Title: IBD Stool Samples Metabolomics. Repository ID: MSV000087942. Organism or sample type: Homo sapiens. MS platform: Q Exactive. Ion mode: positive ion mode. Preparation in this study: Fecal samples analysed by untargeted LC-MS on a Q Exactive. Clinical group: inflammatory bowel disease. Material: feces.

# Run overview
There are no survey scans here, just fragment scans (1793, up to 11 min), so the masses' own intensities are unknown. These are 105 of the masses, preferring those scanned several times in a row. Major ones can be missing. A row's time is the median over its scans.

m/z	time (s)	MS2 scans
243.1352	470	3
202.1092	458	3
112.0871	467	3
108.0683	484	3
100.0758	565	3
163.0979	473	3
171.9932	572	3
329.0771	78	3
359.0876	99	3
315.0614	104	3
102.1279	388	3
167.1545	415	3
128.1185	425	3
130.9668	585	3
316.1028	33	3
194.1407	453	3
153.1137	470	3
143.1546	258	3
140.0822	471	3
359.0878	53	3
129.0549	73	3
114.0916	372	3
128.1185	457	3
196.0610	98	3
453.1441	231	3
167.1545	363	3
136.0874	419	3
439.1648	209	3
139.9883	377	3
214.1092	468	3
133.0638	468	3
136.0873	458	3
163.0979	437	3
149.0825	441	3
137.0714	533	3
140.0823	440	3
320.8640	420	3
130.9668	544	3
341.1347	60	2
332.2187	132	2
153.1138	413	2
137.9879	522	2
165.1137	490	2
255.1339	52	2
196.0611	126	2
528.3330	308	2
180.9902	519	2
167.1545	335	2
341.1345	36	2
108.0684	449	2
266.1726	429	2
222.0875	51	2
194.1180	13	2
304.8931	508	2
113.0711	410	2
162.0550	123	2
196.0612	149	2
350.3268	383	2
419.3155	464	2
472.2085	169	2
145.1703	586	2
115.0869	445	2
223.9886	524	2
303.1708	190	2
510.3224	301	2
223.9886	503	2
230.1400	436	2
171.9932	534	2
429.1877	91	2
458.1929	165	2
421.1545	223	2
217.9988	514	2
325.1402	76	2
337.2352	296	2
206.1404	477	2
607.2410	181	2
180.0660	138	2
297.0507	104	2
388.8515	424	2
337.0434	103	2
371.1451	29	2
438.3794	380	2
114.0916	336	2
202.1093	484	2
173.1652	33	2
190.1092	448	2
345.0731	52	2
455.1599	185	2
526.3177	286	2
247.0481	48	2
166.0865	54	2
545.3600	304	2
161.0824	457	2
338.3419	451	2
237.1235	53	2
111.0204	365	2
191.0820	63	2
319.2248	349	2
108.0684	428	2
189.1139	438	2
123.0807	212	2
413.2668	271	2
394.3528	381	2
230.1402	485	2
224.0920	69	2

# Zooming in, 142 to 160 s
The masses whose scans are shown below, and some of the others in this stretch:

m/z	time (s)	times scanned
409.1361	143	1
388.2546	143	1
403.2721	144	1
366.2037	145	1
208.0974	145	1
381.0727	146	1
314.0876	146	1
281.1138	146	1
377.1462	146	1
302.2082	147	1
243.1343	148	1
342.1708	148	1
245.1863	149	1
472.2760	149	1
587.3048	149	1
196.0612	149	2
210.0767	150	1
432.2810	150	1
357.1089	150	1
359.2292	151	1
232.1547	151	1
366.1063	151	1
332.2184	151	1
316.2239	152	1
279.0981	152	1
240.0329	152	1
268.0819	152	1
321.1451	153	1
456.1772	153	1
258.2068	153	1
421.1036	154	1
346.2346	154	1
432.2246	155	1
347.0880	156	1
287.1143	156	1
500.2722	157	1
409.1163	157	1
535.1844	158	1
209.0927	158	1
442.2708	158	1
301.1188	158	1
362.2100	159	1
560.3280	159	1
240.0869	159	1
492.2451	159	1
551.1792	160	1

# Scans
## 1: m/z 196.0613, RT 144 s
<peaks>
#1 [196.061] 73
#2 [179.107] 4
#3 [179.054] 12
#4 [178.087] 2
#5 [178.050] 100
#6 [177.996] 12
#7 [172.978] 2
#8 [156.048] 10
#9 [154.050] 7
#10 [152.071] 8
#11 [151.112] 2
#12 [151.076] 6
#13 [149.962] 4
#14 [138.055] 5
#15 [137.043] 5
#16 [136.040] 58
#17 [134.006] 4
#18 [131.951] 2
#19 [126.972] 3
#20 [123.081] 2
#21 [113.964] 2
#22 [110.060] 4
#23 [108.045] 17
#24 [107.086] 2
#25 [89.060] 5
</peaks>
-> C9H9NO4, [M+H]+: N-Acetyl Mesalazine or an isomer (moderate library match). CC(=O)Nc1ccc(O)c(C(=O)O)c1.
Fragment ions: m/z 108.045 C6H6NO+ | m/z 110.060 C6H8NO+ | m/z 136.040 C7H6NO2+ | m/z 152.071 C8H10NO2+ | m/z 154.050 C7H8NO3+ | m/z 178.050 C9H8NO3+ | m/z 196.061 C9H10NO4+ precursor

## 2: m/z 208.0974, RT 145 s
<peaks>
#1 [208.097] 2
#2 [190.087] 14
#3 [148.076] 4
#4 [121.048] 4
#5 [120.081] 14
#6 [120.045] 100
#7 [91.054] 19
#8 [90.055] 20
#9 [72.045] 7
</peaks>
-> Likely formula C11H13NO3 ([M+H]+, ion C11H14NO3+). Confidence 0.95.
Fragment ions: m/z 72.045 C3H6NO+ | m/z 90.055 C3H8NO2+ | m/z 91.054 C7H7+ | m/z 120.045 C7H6NO+ | m/z 120.081 C8H10N+ | m/z 190.087 C11H12NO2+ | m/z 208.097 C11H14NO3+ precursor
Ranked candidates for C11H13NO3 [M+H]+: phenylacetyl-beta-alanine, O=C(O)CCNC(=O)Cc1ccccc1: 14% | something else: 86%

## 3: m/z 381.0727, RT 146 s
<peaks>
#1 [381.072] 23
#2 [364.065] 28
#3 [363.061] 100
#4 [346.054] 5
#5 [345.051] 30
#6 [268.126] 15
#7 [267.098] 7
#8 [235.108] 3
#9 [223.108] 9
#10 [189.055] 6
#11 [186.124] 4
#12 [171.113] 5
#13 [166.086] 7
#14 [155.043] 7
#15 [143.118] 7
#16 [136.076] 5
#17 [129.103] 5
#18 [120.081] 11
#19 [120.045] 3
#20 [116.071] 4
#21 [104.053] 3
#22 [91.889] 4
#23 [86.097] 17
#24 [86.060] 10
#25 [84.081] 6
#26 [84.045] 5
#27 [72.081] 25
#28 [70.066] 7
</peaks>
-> Mass differences fit H2O to 363.061, 2 H2O to 345.051. Formula candidates: C14H18N2NaO7S+, score 0.79. Top candidate: [M+Na]+ of C14H18N2O7S. Under C14H18N2NaO7S+: fragments: 363.061 C14H16N2NaO6S+, 267.098 C12H15N2O5+, 223.108 C11H15N2O3+, 171.113 C8H15N2O2+, 166.086 C9H12NO2+, 155.043 C4H8N2NaO3+, 143.118 C7H15N2O+, 136.076 C8H10NO+, 129.103 C6H13N2O+, 120.081 C8H10N+, 86.097 C5H12N+, 86.060 C4H8NO+, 84.081 C5H10N+, 84.045 C4H6NO+, 72.081 C4H10N+, 70.066 C4H8N+. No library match.

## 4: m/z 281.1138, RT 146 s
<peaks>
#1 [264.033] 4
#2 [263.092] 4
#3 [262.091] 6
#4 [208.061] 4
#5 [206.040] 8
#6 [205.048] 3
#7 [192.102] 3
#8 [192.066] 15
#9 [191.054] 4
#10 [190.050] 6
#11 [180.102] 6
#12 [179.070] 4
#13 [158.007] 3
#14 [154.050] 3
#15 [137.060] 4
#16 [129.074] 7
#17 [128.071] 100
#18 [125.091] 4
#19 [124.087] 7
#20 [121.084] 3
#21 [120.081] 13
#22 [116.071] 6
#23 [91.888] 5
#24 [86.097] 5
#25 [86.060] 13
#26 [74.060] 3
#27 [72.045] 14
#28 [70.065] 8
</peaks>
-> Ion formula probably C13H17N2O5+. Confidence 0.56.
Fragment ions: m/z 70.065 C4H8N+ | m/z 72.045 C3H6NO+ | m/z 86.060 C4H8NO+ | m/z 86.097 C5H12N+ | m/z 116.071 C5H10NO2+ | m/z 120.081 C8H10N+ | m/z 128.071 C6H10NO2+ | m/z 180.102 C10H14NO2+ | m/z 190.050 C10H8NO3+ | m/z 192.066 C10H10NO3+

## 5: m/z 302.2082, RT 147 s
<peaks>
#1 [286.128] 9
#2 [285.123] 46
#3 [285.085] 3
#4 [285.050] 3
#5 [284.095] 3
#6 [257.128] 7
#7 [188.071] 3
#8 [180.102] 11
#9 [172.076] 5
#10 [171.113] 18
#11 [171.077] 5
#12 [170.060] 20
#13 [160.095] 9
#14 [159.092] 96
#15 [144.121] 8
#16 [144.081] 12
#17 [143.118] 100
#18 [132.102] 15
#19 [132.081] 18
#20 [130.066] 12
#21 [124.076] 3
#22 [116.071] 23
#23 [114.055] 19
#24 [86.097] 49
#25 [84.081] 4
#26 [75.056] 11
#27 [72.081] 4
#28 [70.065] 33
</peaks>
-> Likely formula C14H27N3O4 ([M+H]+, ion C14H28N3O4+). Confidence 0.91.
Fragment ions: m/z 70.065 C4H8N+ | m/z 75.056 C2H7N2O+ | m/z 84.081 C5H10N+ | m/z 86.097 C5H12N+ | m/z 114.055 C5H8NO2+ | m/z 116.071 C5H10NO2+ | m/z 130.066 C9H8N+ | m/z 132.081 C9H10N+ | m/z 132.102 C6H14NO2+ | m/z 143.118 C7H15N2O+ | m/z 144.081 C10H10N+ | m/z 159.092 C10H11N2+ | m/z 171.077 C7H11N2O3+ | m/z 171.113 C8H15N2O2+

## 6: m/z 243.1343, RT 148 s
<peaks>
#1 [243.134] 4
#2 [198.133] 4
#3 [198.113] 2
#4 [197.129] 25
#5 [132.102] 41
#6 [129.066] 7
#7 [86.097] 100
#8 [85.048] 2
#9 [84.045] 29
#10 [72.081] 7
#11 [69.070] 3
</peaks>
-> Level 3: related to the [M+H]+ ion of Pyroglutamylvaline, CC(C)C(NC(=O)C1CCC(=O)N1)C(=O)O, with +CH2 (+14.0157 Da). That gives C11H18N2O4 ([M+H]+). Reads as one more CH2 (methylated form or homolog). The link is tentative.
Fragment ions: m/z 69.070 C5H9+ | m/z 72.081 C4H10N+ | m/z 84.045 C4H6NO+ | m/z 86.097 C5H12N+ | m/z 129.066 C5H9N2O2+ | m/z 132.102 C6H14NO2+ | m/z 197.129 C10H17N2O2+ | m/z 243.134 C11H19N2O4+ precursor

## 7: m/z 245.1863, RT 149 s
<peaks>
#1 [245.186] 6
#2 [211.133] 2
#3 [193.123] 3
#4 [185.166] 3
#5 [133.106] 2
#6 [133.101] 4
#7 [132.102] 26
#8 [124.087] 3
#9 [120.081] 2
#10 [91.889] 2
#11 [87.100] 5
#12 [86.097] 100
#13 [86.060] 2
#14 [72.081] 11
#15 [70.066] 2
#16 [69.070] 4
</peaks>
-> Likely formula C12H24N2O3 ([M+H]+, ion C12H25N2O3+). Confidence 0.95. Class: Carboxylic acids and derivatives.
Fragment ions: m/z 69.070 C5H9+ | m/z 72.081 C4H10N+ | m/z 86.097 C5H12N+ | m/z 132.102 C6H14NO2+ | m/z 245.186 C12H25N2O3+ precursor
Ranked candidates for C12H24N2O3 [M+H]+: Isoleucylisoleucine, CCC(C)C(N)C(=O)NC(C(=O)O)C(C)CC: 6% | Leucylleucine, CC(C)CC(N)C(=O)NC(CC(C)C)C(=O)O: 5% | H-Leu-Ile-OH, CCC(C)C(NC(=O)C(N)CC(C)C)C(=O)O: 5% | H-Ile-Leu-OH, CCC(C)C(N)C(=O)NC(CC(C)C)C(=O)O: 4% | something else: 80%

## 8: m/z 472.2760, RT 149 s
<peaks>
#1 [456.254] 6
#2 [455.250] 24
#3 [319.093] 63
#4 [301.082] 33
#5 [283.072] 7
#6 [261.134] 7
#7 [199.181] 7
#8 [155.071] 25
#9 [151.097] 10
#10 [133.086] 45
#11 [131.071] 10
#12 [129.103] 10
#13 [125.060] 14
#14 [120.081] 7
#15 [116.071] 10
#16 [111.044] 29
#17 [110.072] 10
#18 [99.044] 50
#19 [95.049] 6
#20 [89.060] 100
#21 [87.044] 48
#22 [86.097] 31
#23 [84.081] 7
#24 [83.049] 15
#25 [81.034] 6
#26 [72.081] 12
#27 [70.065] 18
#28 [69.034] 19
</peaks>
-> The ion is C20H42NO11+. Confidence 0.97.
Fragment ions: m/z 69.034 C4H5O+ | m/z 81.034 C5H5O+ | m/z 83.049 C5H7O+ | m/z 87.044 C4H7O2+ | m/z 89.060 C4H9O2+ | m/z 95.049 C6H7O+ | m/z 99.044 C5H7O2+ | m/z 111.044 C6H7O2+ | m/z 125.060 C7H9O2+ | m/z 131.071 C6H11O3+ | m/z 133.086 C6H13O3+ | m/z 151.097 C6H15O4+ | m/z 155.071 C8H11O3+ | m/z 455.250 C20H39O11+

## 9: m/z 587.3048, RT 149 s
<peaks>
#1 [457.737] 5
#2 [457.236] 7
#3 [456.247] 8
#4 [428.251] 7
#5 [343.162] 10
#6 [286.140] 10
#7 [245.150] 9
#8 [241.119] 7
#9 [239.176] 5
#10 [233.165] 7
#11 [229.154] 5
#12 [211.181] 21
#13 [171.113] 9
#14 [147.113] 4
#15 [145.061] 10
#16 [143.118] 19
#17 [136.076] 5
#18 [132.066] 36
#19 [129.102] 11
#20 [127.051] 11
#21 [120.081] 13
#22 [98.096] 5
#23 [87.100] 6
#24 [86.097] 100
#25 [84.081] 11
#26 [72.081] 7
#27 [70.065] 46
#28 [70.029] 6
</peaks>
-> Fragments with one fitting formula: 171.113 C8H15N2O2+, 145.061 C5H9N2O3+, 143.118 C7H15N2O+, 136.076 C8H10NO+, 132.066 C5H10NO3+, 129.102 C6H13N2O+, 127.051 C5H7N2O2+, 120.081 C8H10N+, 86.097 C5H12N+, 84.081 C5H10N+, 72.081 C4H10N+, 70.065 C4H8N+, 70.029 C3H4NO+. Often a marker: 86.097 (leucine or isoleucine immonium), 70.065 (proline immonium); isomers are possible. Formula candidates: C25H43N6O10+, score 0.19. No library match.

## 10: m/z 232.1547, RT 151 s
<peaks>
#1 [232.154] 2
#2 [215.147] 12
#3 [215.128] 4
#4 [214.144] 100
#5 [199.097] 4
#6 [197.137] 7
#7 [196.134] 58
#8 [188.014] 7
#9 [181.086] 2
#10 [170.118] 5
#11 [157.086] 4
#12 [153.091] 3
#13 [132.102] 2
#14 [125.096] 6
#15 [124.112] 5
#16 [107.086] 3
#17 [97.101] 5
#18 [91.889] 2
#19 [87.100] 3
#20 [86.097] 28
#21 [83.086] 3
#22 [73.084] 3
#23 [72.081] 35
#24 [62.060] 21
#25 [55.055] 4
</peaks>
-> The ion is C11H22NO4+. Confidence 0.99.
Fragment ions: m/z 55.055 C4H7+ | m/z 62.060 C2H8NO+ | m/z 72.081 C4H10N+ | m/z 86.097 C5H12N+ | m/z 97.101 C7H13+ | m/z 124.112 C8H14N+ | m/z 125.096 C8H13O+ | m/z 170.118 C9H16NO2+ | m/z 196.134 C11H18NO2+ | m/z 214.144 C11H20NO3+ | m/z 215.128 C11H19O4+ | m/z 232.154 C11H22NO4+ precursor

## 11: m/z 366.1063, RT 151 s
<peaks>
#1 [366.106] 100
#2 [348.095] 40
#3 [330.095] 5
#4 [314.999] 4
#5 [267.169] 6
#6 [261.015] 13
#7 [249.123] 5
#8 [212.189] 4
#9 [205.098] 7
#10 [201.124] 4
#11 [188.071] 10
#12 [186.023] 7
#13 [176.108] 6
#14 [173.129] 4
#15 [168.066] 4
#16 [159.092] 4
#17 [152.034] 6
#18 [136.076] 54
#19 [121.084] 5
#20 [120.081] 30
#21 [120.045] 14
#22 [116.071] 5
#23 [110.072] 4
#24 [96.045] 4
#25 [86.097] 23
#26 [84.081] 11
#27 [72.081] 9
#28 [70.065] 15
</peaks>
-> Mass differences fit H2O to 348.095. Fragments with one fitting formula: 173.129 C8H17N2O2+, 168.066 C8H10NO3+, 159.092 C10H11N2+, 136.076 C8H10NO+, 120.081 C8H10N+, 116.071 C5H10NO2+, 110.072 C5H8N3+, 96.045 C5H6NO+, 86.097 C5H12N+, 84.081 C5H10N+, 72.081 C4H10N+, 70.065 C4H8N+. Often a marker: 136.076 (tyrosine immonium), 120.081 (phenylalanine immonium), 86.097 (leucine or isoleucine immonium); isomers are possible. Formula candidates: C12H21N3O8P+, score 0.28; C17H17N3NaO5+, score 0.08. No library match.

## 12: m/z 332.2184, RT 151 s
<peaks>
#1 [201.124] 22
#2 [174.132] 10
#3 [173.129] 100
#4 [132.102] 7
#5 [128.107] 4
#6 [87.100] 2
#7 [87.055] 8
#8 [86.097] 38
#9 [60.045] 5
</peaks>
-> Likely formula C15H29N3O5 ([M+H]+, ion C15H30N3O5+). Confidence 0.99. Class: Carboxylic acids and derivatives.
Fragment ions: m/z 60.045 C2H6NO+ | m/z 86.097 C5H12N+ | m/z 87.055 C3H7N2O+ | m/z 128.107 C7H14NO+ | m/z 132.102 C6H14NO2+ | m/z 173.129 C8H17N2O2+ | m/z 201.124 C9H17N2O3+
Ranked candidates for C15H29N3O5 [M+H]+: Ser-Ile-Ile, CCC(C)C(NC(=O)C(NC(=O)C(N)CO)C(C)CC)C(=O)O: 16% | Ser-Ile-Leu, CCC(C)C(NC(=O)C(N)CO)C(=O)NC(CC(C)C)C(=O)O: 10% | Ser-Leu-Leu, CC(C)CC(NC(=O)C(CC(C)C)NC(=O)C(N)CO)C(=O)O: 4% | Ser-Leu-Ile, CCC(C)C(NC(=O)C(CC(C)C)NC(=O)C(N)CO)C(=O)O: 4% | something else: 66%

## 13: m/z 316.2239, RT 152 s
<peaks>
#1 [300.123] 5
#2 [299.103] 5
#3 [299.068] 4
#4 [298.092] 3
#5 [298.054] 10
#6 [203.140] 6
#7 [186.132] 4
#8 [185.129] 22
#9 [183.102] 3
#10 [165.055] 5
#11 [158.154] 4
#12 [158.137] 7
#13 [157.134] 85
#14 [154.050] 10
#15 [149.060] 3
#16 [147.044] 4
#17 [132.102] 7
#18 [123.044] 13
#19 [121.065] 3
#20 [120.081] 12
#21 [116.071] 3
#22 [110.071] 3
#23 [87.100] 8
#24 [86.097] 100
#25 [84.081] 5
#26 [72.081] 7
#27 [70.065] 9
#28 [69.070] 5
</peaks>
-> Likely formula C15H29N3O4 ([M+H]+, ion C15H30N3O4+). Confidence 0.95.
Fragment ions: m/z 69.070 C5H9+ | m/z 70.065 C4H8N+ | m/z 72.081 C4H10N+ | m/z 84.081 C5H10N+ | m/z 86.097 C5H12N+ | m/z 120.081 C8H10N+ | m/z 123.044 C7H7O2+ | m/z 132.102 C6H14NO2+ | m/z 154.050 C7H8NO3+ | m/z 157.134 C8H17N2O+ | m/z 165.055 C9H9O3+ | m/z 185.129 C9H17N2O2+ | m/z 203.140 C9H19N2O3+
Ranked candidates for C15H29N3O4 [M+H]+: Ala-Ile-Ile, CCC(C)C(NC(=O)C(NC(=O)C(C)N)C(C)CC)C(=O)O: 8% | Ala-Ile-Leu, CCC(C)C(NC(=O)C(C)N)C(=O)NC(CC(C)C)C(=O)O: 6% | Ala-Leu-Ile, CCC(C)C(NC(=O)C(CC(C)C)NC(=O)C(C)N)C(=O)O: 5% | Ala-Leu-Leu, CC(C)CC(NC(=O)C(CC(C)C)NC(=O)C(C)N)C(=O)O: 3% | something else: 78%

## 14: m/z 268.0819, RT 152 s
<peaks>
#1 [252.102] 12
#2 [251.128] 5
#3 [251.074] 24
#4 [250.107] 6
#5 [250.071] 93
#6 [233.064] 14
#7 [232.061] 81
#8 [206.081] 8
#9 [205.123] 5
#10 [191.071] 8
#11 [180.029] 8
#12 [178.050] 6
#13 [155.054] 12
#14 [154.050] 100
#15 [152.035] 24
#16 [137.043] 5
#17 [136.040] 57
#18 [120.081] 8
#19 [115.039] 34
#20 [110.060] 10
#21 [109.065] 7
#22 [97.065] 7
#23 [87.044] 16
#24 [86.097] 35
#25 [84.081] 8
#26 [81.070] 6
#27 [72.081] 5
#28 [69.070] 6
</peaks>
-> Likely formula C12H13NO6 ([M+H]+, ion C12H14NO6+). Confidence 0.98. Class: Benzene and substituted derivatives.
Fragment ions: m/z 69.070 C5H9+ | m/z 72.081 C4H10N+ | m/z 81.070 C6H9+ | m/z 84.081 C5H10N+ | m/z 87.044 C4H7O2+ | m/z 97.065 C6H9O+ | m/z 109.065 C7H9O+ | m/z 110.060 C6H8NO+ | m/z 115.039 C5H7O3+ | m/z 120.081 C8H10N+ | m/z 136.040 C7H6NO2+ | m/z 152.035 C7H6NO3+ | m/z 154.050 C7H8NO3+ | m/z 178.050 C9H8NO3+ | m/z 180.029 C8H6NO4+ | m/z 191.071 C11H11O3+ | m/z 206.081 C11H12NO3+ | m/z 232.061 C12H10NO4+ | m/z 250.071 C12H12NO5+

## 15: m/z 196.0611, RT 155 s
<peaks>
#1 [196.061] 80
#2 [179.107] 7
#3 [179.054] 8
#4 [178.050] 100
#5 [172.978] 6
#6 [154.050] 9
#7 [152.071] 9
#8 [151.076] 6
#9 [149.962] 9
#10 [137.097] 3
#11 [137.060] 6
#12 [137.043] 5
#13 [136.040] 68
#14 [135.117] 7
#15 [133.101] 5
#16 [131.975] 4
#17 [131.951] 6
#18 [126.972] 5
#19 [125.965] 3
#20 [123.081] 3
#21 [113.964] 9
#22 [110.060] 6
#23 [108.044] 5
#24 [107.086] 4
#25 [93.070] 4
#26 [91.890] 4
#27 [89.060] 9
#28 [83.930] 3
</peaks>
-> N-Acetyl Mesalazine, CC(=O)Nc1ccc(O)c(C(=O)O)c1; C9H9NO4, [M+H]+. No standard was run. Confidence 0.90. Class: Benzene and substituted derivatives.
Fragment ions: m/z 93.070 C7H9+ | m/z 108.044 C6H6NO+ | m/z 110.060 C6H8NO+ | m/z 136.040 C7H6NO2+ | m/z 137.060 C8H9O2+ | m/z 152.071 C8H10NO2+ | m/z 154.050 C7H8NO3+ | m/z 178.050 C9H8NO3+ | m/z 196.061 C9H10NO4+ precursor
Ranked candidates for C9H9NO4 [M+H]+: N-Acetyl Mesalazine, CC(=O)Nc1ccc(O)c(C(=O)O)c1: 90% | something else: 10%

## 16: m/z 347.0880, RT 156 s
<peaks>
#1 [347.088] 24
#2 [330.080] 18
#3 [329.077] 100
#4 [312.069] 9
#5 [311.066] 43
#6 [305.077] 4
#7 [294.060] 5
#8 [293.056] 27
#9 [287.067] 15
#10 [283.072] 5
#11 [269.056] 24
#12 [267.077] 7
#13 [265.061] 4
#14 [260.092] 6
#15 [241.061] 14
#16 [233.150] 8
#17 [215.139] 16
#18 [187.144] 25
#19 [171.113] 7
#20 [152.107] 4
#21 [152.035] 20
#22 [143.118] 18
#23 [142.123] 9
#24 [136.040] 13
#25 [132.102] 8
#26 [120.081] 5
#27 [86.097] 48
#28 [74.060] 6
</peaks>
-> Likely formula C16H14N2O7 ([M+H]+, ion C16H15N2O7+). Confidence 0.96.
Fragment ions: m/z 74.060 C3H8NO+ | m/z 120.081 C8H10N+ | m/z 136.040 C7H6NO2+ | m/z 152.035 C7H6NO3+ | m/z 241.061 C13H9N2O3+ | m/z 260.092 C14H14NO4+ | m/z 265.061 C15H9N2O3+ | m/z 267.077 C15H11N2O3+ | m/z 269.056 C14H9N2O4+ | m/z 283.072 C15H11N2O4+ | m/z 287.067 C14H11N2O5+ | m/z 293.056 C16H9N2O4+ | m/z 305.077 C14H13N2O6+ | m/z 311.066 C16H11N2O5+ | m/z 329.077 C16H13N2O6+ | m/z 347.088 C16H15N2O7+ precursor

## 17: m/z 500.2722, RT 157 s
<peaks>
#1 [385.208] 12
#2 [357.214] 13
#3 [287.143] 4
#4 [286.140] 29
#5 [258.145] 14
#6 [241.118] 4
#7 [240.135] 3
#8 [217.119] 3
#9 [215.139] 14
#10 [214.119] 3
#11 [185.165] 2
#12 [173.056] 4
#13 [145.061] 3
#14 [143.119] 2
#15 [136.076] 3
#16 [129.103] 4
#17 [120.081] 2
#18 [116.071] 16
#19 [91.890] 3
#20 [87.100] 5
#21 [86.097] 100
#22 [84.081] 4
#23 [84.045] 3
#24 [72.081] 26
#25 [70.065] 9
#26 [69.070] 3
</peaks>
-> Likely formula C22H37N5O8 ([M+H]+, ion C22H38N5O8+). Confidence 0.93.
Fragment ions: m/z 70.065 C4H8N+ | m/z 72.081 C4H10N+ | m/z 86.097 C5H12N+ | m/z 116.071 C5H10NO2+ | m/z 173.056 C6H9N2O4+ | m/z 215.139 C10H19N2O3+ | m/z 258.145 C11H20N3O4+ | m/z 286.140 C12H20N3O5+ | m/z 357.214 C16H29N4O5+ | m/z 385.208 C17H29N4O6+

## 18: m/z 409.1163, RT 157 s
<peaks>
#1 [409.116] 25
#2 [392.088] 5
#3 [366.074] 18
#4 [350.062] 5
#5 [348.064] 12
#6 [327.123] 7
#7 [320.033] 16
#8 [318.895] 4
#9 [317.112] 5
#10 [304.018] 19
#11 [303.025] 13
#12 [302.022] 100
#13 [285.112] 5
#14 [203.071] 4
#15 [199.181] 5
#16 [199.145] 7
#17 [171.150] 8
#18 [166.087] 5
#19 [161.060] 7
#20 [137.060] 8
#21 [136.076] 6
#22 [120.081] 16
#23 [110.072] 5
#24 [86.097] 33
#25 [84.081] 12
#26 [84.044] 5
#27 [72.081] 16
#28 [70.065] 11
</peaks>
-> Fragments with one fitting formula: 171.150 C9H19N2O+, 137.060 C8H9O2+, 136.076 C8H10NO+, 120.081 C8H10N+, 110.072 C5H8N3+, 86.097 C5H12N+, 84.081 C5H10N+, 84.044 C4H6NO+, 72.081 C4H10N+, 70.065 C4H8N+. Often a marker: 120.081 (phenylalanine immonium), 86.097 (leucine or isoleucine immonium); isomers are possible. Formula: undetermined. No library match.

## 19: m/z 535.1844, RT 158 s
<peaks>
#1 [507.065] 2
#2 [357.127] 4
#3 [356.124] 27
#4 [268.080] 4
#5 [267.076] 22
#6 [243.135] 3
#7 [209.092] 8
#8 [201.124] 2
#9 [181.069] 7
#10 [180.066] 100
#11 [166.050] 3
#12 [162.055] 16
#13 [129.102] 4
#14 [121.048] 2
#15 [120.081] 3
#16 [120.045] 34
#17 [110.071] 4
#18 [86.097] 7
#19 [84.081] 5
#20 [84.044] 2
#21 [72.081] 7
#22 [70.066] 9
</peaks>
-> Fragments with one fitting formula: 86.097 C5H12N+, 72.081 C4H10N+, 70.066 C4H8N+. Formula: undetermined. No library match.

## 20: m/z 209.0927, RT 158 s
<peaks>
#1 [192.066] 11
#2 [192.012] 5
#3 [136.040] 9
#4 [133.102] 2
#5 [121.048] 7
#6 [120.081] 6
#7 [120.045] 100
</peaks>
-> The ion is C10H13N2O3+. Confidence 1.00.
Fragment ions: m/z 120.045 C7H6NO+ | m/z 120.081 C8H10N+ | m/z 136.040 C7H6NO2+ | m/z 192.066 C10H10NO3+
Ranked candidates for C10H12N2O3 [M+H]+: 2-[(4-aminobenzoyl)amino]propanoic acid, CC(NC(=O)c1ccc(N)cc1)C(=O)O: 8% | 4-Aminobenzoyl-(beta)-alanine, Nc1ccc(C(=O)NCCC(=O)O)cc1: 8% | something else: 84%

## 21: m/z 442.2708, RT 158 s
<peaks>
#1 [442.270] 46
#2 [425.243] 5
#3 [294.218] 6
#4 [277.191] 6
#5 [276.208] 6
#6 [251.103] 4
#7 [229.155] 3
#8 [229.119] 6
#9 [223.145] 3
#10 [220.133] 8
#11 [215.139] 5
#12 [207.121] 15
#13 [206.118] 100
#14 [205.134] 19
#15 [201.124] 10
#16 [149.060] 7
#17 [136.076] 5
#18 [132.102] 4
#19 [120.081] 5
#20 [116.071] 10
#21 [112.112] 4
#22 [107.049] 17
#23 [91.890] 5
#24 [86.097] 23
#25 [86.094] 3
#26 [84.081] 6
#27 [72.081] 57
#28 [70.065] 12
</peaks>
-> Likely formula C25H35N3O4 ([M+H]+, ion C25H36N3O4+). Confidence 0.93. Class: Phenols.
Fragment ions: m/z 70.065 C4H8N+ | m/z 72.081 C4H10N+ | m/z 84.081 C5H10N+ | m/z 86.097 C5H12N+ | m/z 107.049 C7H7O+ | m/z 112.112 C7H14N+ | m/z 116.071 C5H10NO2+ | m/z 120.081 C8H10N+ | m/z 136.076 C8H10NO+ | m/z 149.060 C9H9O2+ | m/z 201.124 C9H17N2O3+ | m/z 205.134 C12H17N2O+ | m/z 206.118 C12H16NO2+ | m/z 215.139 C10H19N2O3+ | m/z 220.133 C13H18NO2+ | m/z 229.119 C10H17N2O4+ | m/z 276.208 C16H26N3O+ | m/z 277.191 C16H25N2O2+ | m/z 294.218 C16H28N3O2+ | m/z 425.243 C25H33N2O4+ | m/z 442.270 C25H36N3O4+ precursor
Ranked candidates for C25H35N3O4 [M+H]+: NCCCCN(CCCNC(=O)CCc1ccc(O)cc1)C(=O)CCc1ccc(O)cc1 (in silico): 17% | O=C(CCc1ccc(O)cc1)NCCCCNCCCNC(=O)CCc1ccc(O)cc1 (in silico): 3% | something else: 80%

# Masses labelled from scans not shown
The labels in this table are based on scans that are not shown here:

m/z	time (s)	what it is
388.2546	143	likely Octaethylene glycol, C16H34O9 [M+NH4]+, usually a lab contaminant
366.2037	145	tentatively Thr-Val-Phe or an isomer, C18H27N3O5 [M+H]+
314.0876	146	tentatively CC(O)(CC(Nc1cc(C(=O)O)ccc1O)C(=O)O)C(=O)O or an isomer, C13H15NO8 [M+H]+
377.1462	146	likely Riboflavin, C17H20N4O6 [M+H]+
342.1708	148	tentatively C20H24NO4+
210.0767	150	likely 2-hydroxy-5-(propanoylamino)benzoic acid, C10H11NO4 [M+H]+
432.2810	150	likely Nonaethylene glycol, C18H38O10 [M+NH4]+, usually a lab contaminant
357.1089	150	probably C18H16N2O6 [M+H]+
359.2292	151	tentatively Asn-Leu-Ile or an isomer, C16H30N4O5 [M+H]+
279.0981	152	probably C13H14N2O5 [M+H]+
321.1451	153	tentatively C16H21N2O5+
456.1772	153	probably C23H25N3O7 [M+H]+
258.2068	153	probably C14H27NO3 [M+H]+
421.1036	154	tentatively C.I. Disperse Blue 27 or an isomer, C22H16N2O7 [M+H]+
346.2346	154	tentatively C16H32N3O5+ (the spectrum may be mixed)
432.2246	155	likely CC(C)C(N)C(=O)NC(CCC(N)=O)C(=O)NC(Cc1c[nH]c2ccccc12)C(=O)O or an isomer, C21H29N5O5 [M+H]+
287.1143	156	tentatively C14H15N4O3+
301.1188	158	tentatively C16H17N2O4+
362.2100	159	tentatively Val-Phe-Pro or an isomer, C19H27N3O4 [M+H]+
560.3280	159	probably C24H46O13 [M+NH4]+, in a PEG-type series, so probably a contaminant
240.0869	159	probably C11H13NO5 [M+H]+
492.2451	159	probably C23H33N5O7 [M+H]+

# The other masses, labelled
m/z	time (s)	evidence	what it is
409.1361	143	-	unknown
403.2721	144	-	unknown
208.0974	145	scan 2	probably C11H13NO3 [M+H]+
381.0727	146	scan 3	unknown
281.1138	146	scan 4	tentatively C13H17N2O5+
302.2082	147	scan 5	probably C14H27N3O4 [M+H]+
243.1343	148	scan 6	probably C11H18N2O4 [M+H]+
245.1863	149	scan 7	probably C12H24N2O3 [M+H]+
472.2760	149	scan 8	C20H42NO11+, in a PEG-type series, so probably a contaminant
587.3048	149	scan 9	unknown
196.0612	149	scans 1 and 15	N-Acetyl Mesalazine, C9H9NO4 [M+H]+
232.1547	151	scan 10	C11H22NO4+
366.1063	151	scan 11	unknown
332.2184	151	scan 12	probably C15H29N3O5 [M+H]+
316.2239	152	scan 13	probably C15H29N3O4 [M+H]+
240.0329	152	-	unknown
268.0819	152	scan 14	probably C12H13NO6 [M+H]+
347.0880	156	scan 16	probably C16H14N2O7 [M+H]+
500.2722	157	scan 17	probably C22H37N5O8 [M+H]+
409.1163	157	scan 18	unknown
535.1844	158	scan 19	unknown
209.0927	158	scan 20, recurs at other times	C10H13N2O3+ (perhaps background, or a peak's tail)
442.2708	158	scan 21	probably C25H35N3O4 [M+H]+
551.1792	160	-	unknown